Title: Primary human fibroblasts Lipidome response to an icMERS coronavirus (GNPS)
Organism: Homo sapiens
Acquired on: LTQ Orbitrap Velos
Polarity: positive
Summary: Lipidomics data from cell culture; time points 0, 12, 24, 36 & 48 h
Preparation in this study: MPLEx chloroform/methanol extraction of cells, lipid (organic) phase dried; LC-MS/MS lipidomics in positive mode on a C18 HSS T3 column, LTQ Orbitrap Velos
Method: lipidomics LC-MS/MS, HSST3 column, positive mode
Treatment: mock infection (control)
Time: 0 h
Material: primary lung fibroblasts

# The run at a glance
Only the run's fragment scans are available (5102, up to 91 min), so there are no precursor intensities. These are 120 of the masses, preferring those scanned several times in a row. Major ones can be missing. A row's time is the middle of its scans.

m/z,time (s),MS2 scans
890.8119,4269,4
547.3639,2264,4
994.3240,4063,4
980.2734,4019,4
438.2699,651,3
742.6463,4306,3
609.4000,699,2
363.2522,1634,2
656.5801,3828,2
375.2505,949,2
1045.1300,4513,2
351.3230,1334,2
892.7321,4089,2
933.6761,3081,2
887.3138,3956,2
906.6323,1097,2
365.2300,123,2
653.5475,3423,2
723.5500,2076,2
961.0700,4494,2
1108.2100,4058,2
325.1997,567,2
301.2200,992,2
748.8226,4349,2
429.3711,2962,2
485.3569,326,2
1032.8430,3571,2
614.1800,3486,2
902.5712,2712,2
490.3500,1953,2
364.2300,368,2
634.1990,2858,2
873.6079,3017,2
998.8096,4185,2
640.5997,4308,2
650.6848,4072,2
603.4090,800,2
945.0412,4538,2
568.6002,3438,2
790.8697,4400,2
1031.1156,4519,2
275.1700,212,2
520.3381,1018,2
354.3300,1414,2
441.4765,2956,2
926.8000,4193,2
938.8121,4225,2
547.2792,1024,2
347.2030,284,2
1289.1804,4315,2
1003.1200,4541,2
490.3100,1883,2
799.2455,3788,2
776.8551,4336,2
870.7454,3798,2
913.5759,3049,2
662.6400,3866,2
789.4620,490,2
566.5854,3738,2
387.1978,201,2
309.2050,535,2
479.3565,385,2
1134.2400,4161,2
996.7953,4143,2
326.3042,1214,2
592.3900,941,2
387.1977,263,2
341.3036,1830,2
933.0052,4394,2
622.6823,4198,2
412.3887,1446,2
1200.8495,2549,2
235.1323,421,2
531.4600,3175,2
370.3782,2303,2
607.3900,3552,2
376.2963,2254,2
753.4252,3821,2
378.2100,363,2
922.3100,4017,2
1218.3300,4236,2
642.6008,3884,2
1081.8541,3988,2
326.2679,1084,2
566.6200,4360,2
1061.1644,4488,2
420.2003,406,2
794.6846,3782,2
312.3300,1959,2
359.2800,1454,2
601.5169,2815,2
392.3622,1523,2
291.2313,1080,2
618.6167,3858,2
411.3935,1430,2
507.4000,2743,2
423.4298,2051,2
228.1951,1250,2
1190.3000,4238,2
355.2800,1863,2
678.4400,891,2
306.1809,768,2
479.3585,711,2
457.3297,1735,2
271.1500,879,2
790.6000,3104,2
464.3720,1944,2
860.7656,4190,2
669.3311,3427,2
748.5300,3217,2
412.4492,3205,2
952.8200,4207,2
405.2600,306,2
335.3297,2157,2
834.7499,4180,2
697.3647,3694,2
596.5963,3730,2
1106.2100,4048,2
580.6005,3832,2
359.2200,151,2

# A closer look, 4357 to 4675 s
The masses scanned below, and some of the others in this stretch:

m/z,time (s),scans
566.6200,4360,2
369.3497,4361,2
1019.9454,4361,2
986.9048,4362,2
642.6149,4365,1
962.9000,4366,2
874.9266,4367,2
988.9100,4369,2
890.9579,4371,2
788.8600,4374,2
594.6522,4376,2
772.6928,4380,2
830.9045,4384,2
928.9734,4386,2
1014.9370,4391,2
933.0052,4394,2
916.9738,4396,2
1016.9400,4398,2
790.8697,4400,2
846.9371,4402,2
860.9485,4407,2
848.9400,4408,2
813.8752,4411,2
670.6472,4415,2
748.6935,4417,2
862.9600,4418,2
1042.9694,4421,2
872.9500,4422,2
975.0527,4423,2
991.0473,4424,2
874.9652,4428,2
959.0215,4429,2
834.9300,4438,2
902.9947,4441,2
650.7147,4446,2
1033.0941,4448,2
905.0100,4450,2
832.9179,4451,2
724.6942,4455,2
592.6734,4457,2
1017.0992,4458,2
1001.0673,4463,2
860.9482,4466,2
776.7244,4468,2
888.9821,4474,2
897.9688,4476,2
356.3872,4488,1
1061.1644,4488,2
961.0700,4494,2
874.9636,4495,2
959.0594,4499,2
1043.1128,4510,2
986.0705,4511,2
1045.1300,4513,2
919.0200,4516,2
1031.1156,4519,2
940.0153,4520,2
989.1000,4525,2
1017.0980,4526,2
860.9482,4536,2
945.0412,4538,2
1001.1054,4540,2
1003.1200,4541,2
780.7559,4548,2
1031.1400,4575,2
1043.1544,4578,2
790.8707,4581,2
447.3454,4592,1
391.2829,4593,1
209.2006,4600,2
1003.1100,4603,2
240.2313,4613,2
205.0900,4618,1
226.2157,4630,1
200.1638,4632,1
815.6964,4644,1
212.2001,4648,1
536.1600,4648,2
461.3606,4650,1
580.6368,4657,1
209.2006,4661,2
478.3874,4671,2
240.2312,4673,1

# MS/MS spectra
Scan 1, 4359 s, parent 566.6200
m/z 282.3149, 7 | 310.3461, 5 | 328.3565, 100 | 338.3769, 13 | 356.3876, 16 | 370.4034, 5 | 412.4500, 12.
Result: Ion formula C38H80NO+; adduct and structure open. Estimated probability 0.98. Class: Organonitrogen compounds.
Peak formulas, by exact mass:
  282.3149 C19H40N+
  310.3461 C21H44N+
  328.3565 C21H46NO+
  338.3769 C23H48N+
  356.3876 C23H50NO+
  370.4034 C24H52NO+
  412.4500 C27H58NO+
Candidates for C38H79NO [M+H]+, with the chance of each:
  N-ethyl-N-octadecyloctadecan-1-amine oxide, CCCCCCCCCCCCCCCCCC[N+]([O-])(CC)CCCCCCCCCCCCCCCCCC, p=0.07
  N-ethoxy-N-octadecyloctadecan-1-amine, CCCCCCCCCCCCCCCCCCN(CCCCCCCCCCCCCCCCCC)OCC, p=0.05
  none of these, p=0.88

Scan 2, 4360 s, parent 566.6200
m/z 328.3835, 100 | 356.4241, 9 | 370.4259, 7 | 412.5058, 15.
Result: Ion formula C38H80NO+; adduct and structure open. A better scan would help confirm this. Some main peaks are unassigned, so the spectrum may be mixed.

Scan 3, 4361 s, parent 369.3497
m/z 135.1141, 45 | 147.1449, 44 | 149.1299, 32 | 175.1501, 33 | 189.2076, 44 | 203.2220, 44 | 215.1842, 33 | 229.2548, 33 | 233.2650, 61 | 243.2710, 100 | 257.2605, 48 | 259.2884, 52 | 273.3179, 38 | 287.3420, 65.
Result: Ion formula C27H45+; adduct and structure open. A better scan would help confirm this. Some main peaks are unassigned, so the spectrum may be mixed.

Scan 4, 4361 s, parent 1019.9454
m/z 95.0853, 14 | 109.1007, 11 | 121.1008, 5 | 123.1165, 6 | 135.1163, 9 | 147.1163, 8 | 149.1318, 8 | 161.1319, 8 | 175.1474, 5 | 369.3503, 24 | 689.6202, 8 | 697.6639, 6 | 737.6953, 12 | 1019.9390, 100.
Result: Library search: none. No formula scored well. Fragments with one fitting formula: 161.1319 C12H17+, 149.1318 C11H17+, 147.1163 C11H15+, 135.1163 C10H15+, 123.1165 C9H15+, 121.1008 C9H13+, 109.1007 C8H13+, 95.0853 C7H11+.

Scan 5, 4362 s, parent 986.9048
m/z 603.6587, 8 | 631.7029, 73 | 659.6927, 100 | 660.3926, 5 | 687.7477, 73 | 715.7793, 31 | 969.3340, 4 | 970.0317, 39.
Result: Best ion formula, uncertain: C63H120NO6+.

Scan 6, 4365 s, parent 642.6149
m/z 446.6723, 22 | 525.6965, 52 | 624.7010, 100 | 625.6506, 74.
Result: Best ion formula, uncertain: C43H80NO2+.

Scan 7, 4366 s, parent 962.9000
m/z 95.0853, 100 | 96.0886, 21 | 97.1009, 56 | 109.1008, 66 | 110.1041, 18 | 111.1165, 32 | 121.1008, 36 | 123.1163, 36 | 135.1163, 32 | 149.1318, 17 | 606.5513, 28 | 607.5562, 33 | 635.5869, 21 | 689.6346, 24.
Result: Best ion formula, uncertain: C61H118NO6+. What was isolated is the M+2 isotope of that ion. Estimated probability 0.74.

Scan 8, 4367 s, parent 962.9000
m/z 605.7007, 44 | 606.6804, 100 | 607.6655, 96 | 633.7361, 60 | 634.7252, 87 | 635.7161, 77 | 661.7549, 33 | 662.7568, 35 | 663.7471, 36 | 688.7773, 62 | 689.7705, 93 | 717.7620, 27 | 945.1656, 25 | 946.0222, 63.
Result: Ion formula C61H118NO6+; adduct and structure open. What was isolated is the M+2 isotope of that ion.

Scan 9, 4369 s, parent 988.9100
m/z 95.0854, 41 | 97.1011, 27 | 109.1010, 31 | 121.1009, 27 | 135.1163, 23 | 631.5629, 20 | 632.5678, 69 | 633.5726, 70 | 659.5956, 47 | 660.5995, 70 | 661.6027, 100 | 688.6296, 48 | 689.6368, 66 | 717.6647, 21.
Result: Best ion formula, uncertain: C63H120NO6+. What was isolated is the M+2 isotope of that ion. Estimated probability 0.82.

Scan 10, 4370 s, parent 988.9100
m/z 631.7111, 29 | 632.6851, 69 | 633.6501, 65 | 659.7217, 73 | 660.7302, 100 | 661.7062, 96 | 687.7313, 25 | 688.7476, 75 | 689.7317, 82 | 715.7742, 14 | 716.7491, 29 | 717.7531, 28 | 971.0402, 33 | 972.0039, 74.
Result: Best ion formula, uncertain: C63H120NO6+. What was isolated is the M+2 isotope of that ion.

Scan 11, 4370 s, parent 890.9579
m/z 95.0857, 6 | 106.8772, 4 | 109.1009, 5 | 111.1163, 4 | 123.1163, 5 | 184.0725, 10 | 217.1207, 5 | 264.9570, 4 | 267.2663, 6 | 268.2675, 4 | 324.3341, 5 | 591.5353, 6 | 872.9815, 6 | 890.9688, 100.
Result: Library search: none. No formula scored well. Fragments with one fitting formula: 123.1163 C9H15+, 111.1163 C8H15+, 109.1009 C8H13+, 95.0857 C7H11+.

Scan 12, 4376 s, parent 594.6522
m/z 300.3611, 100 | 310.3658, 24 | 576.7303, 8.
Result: Ion formula C40H84NO+; adduct and structure open. A better scan would help confirm this. Some main peaks are unassigned, so the spectrum may be mixed.

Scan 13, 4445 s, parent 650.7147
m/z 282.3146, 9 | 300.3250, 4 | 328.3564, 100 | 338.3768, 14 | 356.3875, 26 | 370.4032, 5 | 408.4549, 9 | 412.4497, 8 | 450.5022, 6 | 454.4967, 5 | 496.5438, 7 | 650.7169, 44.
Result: Best ion formula, uncertain: C44H92NO+. Estimated probability 0.68.
Peak formulas, by exact mass:
  282.3146 C19H40N+
  300.3250 C19H42NO+
  328.3564 C21H46NO+
  338.3768 C23H48N+
  356.3875 C23H50NO+
  370.4032 C24H52NO+
  408.4549 C28H58N+
  412.4497 C27H58NO+
  450.5022 C31H64N+
  454.4967 C30H64NO+
  496.5438 C33H70NO+
  650.7169 C44H92NO+ (precursor)

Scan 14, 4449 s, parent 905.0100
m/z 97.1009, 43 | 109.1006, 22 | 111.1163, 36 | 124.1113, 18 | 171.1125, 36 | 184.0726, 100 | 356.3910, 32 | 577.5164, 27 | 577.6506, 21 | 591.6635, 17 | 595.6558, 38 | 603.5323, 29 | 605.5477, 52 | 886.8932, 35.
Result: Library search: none. No formula scored well. Fragments with one fitting formula: 124.1113 C8H14N+, 111.1163 C8H15+, 109.1006 C8H13+, 97.1009 C7H13+.

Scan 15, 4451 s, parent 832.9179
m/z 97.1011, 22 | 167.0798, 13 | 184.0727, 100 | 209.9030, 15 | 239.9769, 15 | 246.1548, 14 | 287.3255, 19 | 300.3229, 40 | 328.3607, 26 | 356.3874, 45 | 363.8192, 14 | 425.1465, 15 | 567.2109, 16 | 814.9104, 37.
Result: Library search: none. No formula scored well. Mass differences fit H2O to 814.9104. Fragments with one fitting formula: 97.1011 C7H13+.

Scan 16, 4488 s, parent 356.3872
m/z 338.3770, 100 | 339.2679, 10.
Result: Ion formula C23H50NO+; adduct and structure open. Estimated probability 0.98.
Peak formulas, by exact mass:
  338.3770 C23H48N+
Candidates for C23H49NO [M+H]+, with the chance of each:
  18-(pentylamino)octadecan-7-ol, CCCCCCC(O)CCCCCCCCCCCNCCCCC, p=0.12
  none of these, p=0.88

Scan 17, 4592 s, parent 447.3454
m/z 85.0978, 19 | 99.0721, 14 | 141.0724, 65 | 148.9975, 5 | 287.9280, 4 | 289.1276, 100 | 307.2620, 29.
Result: Best ion formula, uncertain: C28H47O4+. A better scan would help confirm this. Some main peaks are unassigned, so the spectrum may be mixed.

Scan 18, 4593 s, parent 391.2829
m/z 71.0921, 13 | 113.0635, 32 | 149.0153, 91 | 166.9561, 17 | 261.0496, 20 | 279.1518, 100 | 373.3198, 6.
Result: Best ion formula, uncertain: C24H39O4+. A better scan would help confirm this. Some main peaks are unassigned, so the spectrum may be mixed.

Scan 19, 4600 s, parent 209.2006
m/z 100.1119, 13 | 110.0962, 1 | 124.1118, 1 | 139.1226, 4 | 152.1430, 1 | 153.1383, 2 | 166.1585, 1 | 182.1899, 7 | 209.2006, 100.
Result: C13H25N2+; most likely C13H24N2 as [M+H]+. No structure assigned. Estimated probability 0.82.
Peak formulas, by exact mass:
  100.1119 C6H14N+
  110.0962 C7H12N+
  124.1118 C8H14N+
  139.1226 C8H15N2+
  152.1430 C10H18N+
  153.1383 C9H17N2+
  166.1585 C11H20N+
  182.1899 C12H24N+
  209.2006 C13H25N2+ (precursor)

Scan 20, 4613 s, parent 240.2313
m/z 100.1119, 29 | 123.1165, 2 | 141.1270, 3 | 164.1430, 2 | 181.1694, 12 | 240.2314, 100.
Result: Best ion formula, uncertain: C15H30NO+. Estimated probability 0.64.
Peak formulas, by exact mass:
  100.1119 C6H14N+
  123.1165 C9H15+
  141.1270 C9H17O+
  240.2314 C15H30NO+ (precursor)

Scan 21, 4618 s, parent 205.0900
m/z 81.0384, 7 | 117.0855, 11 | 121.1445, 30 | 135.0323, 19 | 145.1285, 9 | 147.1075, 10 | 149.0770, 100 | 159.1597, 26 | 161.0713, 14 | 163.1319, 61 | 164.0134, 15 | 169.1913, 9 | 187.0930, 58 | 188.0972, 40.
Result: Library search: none. No formula scored well.

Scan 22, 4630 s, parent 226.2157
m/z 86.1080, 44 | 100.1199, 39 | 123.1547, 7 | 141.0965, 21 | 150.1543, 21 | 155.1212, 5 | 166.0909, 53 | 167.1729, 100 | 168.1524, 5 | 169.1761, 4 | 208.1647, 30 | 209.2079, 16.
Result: Best ion formula, uncertain: C14H28NO+. A better scan would help confirm this. Some main peaks are unassigned, so the spectrum may be mixed.

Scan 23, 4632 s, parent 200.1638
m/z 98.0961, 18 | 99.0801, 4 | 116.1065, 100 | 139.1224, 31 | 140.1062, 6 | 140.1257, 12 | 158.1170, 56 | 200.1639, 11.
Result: C11H22NO2+; most likely C11H21NO2 as [M+H]+. No structure assigned. Estimated probability 0.74.
Peak formulas, by exact mass:
  98.0961 C6H12N+
  99.0801 C6H11O+
  116.1065 C6H14NO+
  140.1062 C8H14NO+
  158.1170 C8H16NO2+
  200.1639 C11H22NO2+ (precursor)

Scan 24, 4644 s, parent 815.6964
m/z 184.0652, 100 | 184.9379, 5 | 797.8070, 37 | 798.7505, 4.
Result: C47H96N2O6P+; most likely C47H95N2O6P as [M+H]+. No structure assigned. A better scan would help confirm this. Estimated probability 0.91.

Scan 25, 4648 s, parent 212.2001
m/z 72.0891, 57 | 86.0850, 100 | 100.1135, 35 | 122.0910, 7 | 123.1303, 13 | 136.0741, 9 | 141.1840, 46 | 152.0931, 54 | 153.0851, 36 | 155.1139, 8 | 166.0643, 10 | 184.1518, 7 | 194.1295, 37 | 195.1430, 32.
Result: Best ion formula, uncertain: C13H26NO+. Some main peaks are unassigned, so the spectrum may be mixed.

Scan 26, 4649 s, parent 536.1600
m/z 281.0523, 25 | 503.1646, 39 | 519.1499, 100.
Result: Likely siloxane background ion. A better scan would help confirm this. Estimated probability 0.93.

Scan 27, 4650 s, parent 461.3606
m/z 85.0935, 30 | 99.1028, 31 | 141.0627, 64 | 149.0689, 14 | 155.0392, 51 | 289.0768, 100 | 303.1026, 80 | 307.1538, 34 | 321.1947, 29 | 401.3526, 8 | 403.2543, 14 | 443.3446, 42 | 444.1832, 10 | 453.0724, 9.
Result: Ion formula C29H49O4+; adduct and structure open. A better scan would help confirm this. Some main peaks are unassigned, so the spectrum may be mixed.

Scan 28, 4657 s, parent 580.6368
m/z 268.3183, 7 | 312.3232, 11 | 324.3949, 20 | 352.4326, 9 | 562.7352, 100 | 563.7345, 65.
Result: Likely inorganic or metal-containing ion. Estimated probability 0.80.

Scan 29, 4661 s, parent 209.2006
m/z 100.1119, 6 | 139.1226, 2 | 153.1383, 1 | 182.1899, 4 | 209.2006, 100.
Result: C13H25N2+; most likely C13H24N2 as [M+H]+. No structure assigned. Estimated probability 0.82.
Peak formulas, by exact mass:
  100.1119 C6H14N+
  139.1226 C8H15N2+
  153.1383 C9H17N2+
  182.1899 C12H24N+
  209.2006 C13H25N2+ (precursor)

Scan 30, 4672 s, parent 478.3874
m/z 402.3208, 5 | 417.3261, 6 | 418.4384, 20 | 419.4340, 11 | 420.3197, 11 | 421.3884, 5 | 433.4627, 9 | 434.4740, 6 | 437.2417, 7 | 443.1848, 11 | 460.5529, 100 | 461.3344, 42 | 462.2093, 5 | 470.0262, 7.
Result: Best ion formula, uncertain: C29H52NO4+. A better scan would help confirm this. Some main peaks are unassigned, so the spectrum may be mixed.

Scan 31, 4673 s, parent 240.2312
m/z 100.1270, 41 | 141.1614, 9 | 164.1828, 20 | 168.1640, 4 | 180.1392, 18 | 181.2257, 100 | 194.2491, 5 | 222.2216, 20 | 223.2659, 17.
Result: Best ion formula, uncertain: C15H30NO+. Some main peaks are unassigned, so the spectrum may be mixed.

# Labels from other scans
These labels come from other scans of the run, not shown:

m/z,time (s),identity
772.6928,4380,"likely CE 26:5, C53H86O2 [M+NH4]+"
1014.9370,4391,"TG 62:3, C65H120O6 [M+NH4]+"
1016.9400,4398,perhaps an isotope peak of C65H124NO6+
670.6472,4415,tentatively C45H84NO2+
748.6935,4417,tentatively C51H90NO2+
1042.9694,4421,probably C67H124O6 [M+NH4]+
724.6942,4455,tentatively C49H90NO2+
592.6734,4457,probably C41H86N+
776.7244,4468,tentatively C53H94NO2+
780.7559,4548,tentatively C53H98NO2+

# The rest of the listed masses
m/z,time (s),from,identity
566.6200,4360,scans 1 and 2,C38H80NO+
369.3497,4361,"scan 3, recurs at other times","probably C27H45+ (the spectrum may be mixed) (perhaps background, or a peak's tail)"
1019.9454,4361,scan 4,unlabelled
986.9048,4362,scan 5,tentatively C63H120NO6+
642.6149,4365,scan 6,tentatively C43H80NO2+
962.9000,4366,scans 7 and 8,perhaps an isotope peak of C61H118NO6+
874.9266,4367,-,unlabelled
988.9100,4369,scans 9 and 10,perhaps an isotope peak of C63H120NO6+
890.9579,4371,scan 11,unlabelled
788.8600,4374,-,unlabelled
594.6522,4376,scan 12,probably C40H84NO+ (the spectrum may be mixed)
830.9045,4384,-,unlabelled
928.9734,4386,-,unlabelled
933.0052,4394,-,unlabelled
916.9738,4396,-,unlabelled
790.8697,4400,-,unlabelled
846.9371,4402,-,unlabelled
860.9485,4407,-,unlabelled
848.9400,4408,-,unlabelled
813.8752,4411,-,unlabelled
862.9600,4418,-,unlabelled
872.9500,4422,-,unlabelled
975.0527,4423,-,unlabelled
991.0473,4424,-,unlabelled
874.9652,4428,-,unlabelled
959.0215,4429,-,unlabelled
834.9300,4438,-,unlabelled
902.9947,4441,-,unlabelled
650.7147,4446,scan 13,tentatively C44H92NO+
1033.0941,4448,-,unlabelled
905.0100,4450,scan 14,unlabelled
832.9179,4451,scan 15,unlabelled
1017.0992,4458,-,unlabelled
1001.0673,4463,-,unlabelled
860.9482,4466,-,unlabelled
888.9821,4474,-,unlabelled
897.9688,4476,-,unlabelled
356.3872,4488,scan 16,C23H50NO+
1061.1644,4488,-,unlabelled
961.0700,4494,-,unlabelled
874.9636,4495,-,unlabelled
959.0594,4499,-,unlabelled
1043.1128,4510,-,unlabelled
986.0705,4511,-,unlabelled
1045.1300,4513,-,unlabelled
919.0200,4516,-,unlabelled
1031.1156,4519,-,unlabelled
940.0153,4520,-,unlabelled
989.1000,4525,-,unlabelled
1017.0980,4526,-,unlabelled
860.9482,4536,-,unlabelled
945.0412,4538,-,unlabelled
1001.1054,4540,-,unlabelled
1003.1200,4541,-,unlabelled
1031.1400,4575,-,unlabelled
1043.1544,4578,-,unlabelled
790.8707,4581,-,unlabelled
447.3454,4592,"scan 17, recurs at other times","tentatively C28H47O4+ (the spectrum may be mixed) (perhaps background, or a peak's tail)"
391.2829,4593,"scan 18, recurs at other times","tentatively C24H39O4+ (the spectrum may be mixed) (perhaps background, or a peak's tail)"
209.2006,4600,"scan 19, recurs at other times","probably C13H24N2 [M+H]+ (perhaps background, or a peak's tail)"
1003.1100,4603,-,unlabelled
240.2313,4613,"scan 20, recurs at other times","tentatively C15H30NO+ (perhaps background, or a peak's tail)"
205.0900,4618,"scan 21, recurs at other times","unlabelled (perhaps background, or a peak's tail)"
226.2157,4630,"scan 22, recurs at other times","tentatively C14H28NO+ (the spectrum may be mixed) (perhaps background, or a peak's tail)"
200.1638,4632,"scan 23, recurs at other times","probably C11H21NO2 [M+H]+ (perhaps background, or a peak's tail)"
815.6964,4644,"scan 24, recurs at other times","probably C47H95N2O6P [M+H]+ (perhaps background, or a peak's tail)"
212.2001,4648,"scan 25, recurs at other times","tentatively C13H26NO+ (the spectrum may be mixed) (perhaps background, or a peak's tail)"
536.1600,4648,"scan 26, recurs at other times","probably a siloxane background ion (perhaps background, or a peak's tail)"
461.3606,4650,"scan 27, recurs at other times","probably C29H49O4+ (the spectrum may be mixed) (perhaps background, or a peak's tail)"
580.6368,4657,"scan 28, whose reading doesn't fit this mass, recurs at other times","unlabelled (perhaps background, or a peak's tail)"
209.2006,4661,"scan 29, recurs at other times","probably C13H24N2 [M+H]+ (perhaps background, or a peak's tail)"
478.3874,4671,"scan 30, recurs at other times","tentatively C29H52NO4+ (the spectrum may be mixed) (perhaps background, or a peak's tail)"
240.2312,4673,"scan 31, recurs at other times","tentatively C15H30NO+ (the spectrum may be mixed) (perhaps background, or a peak's tail)"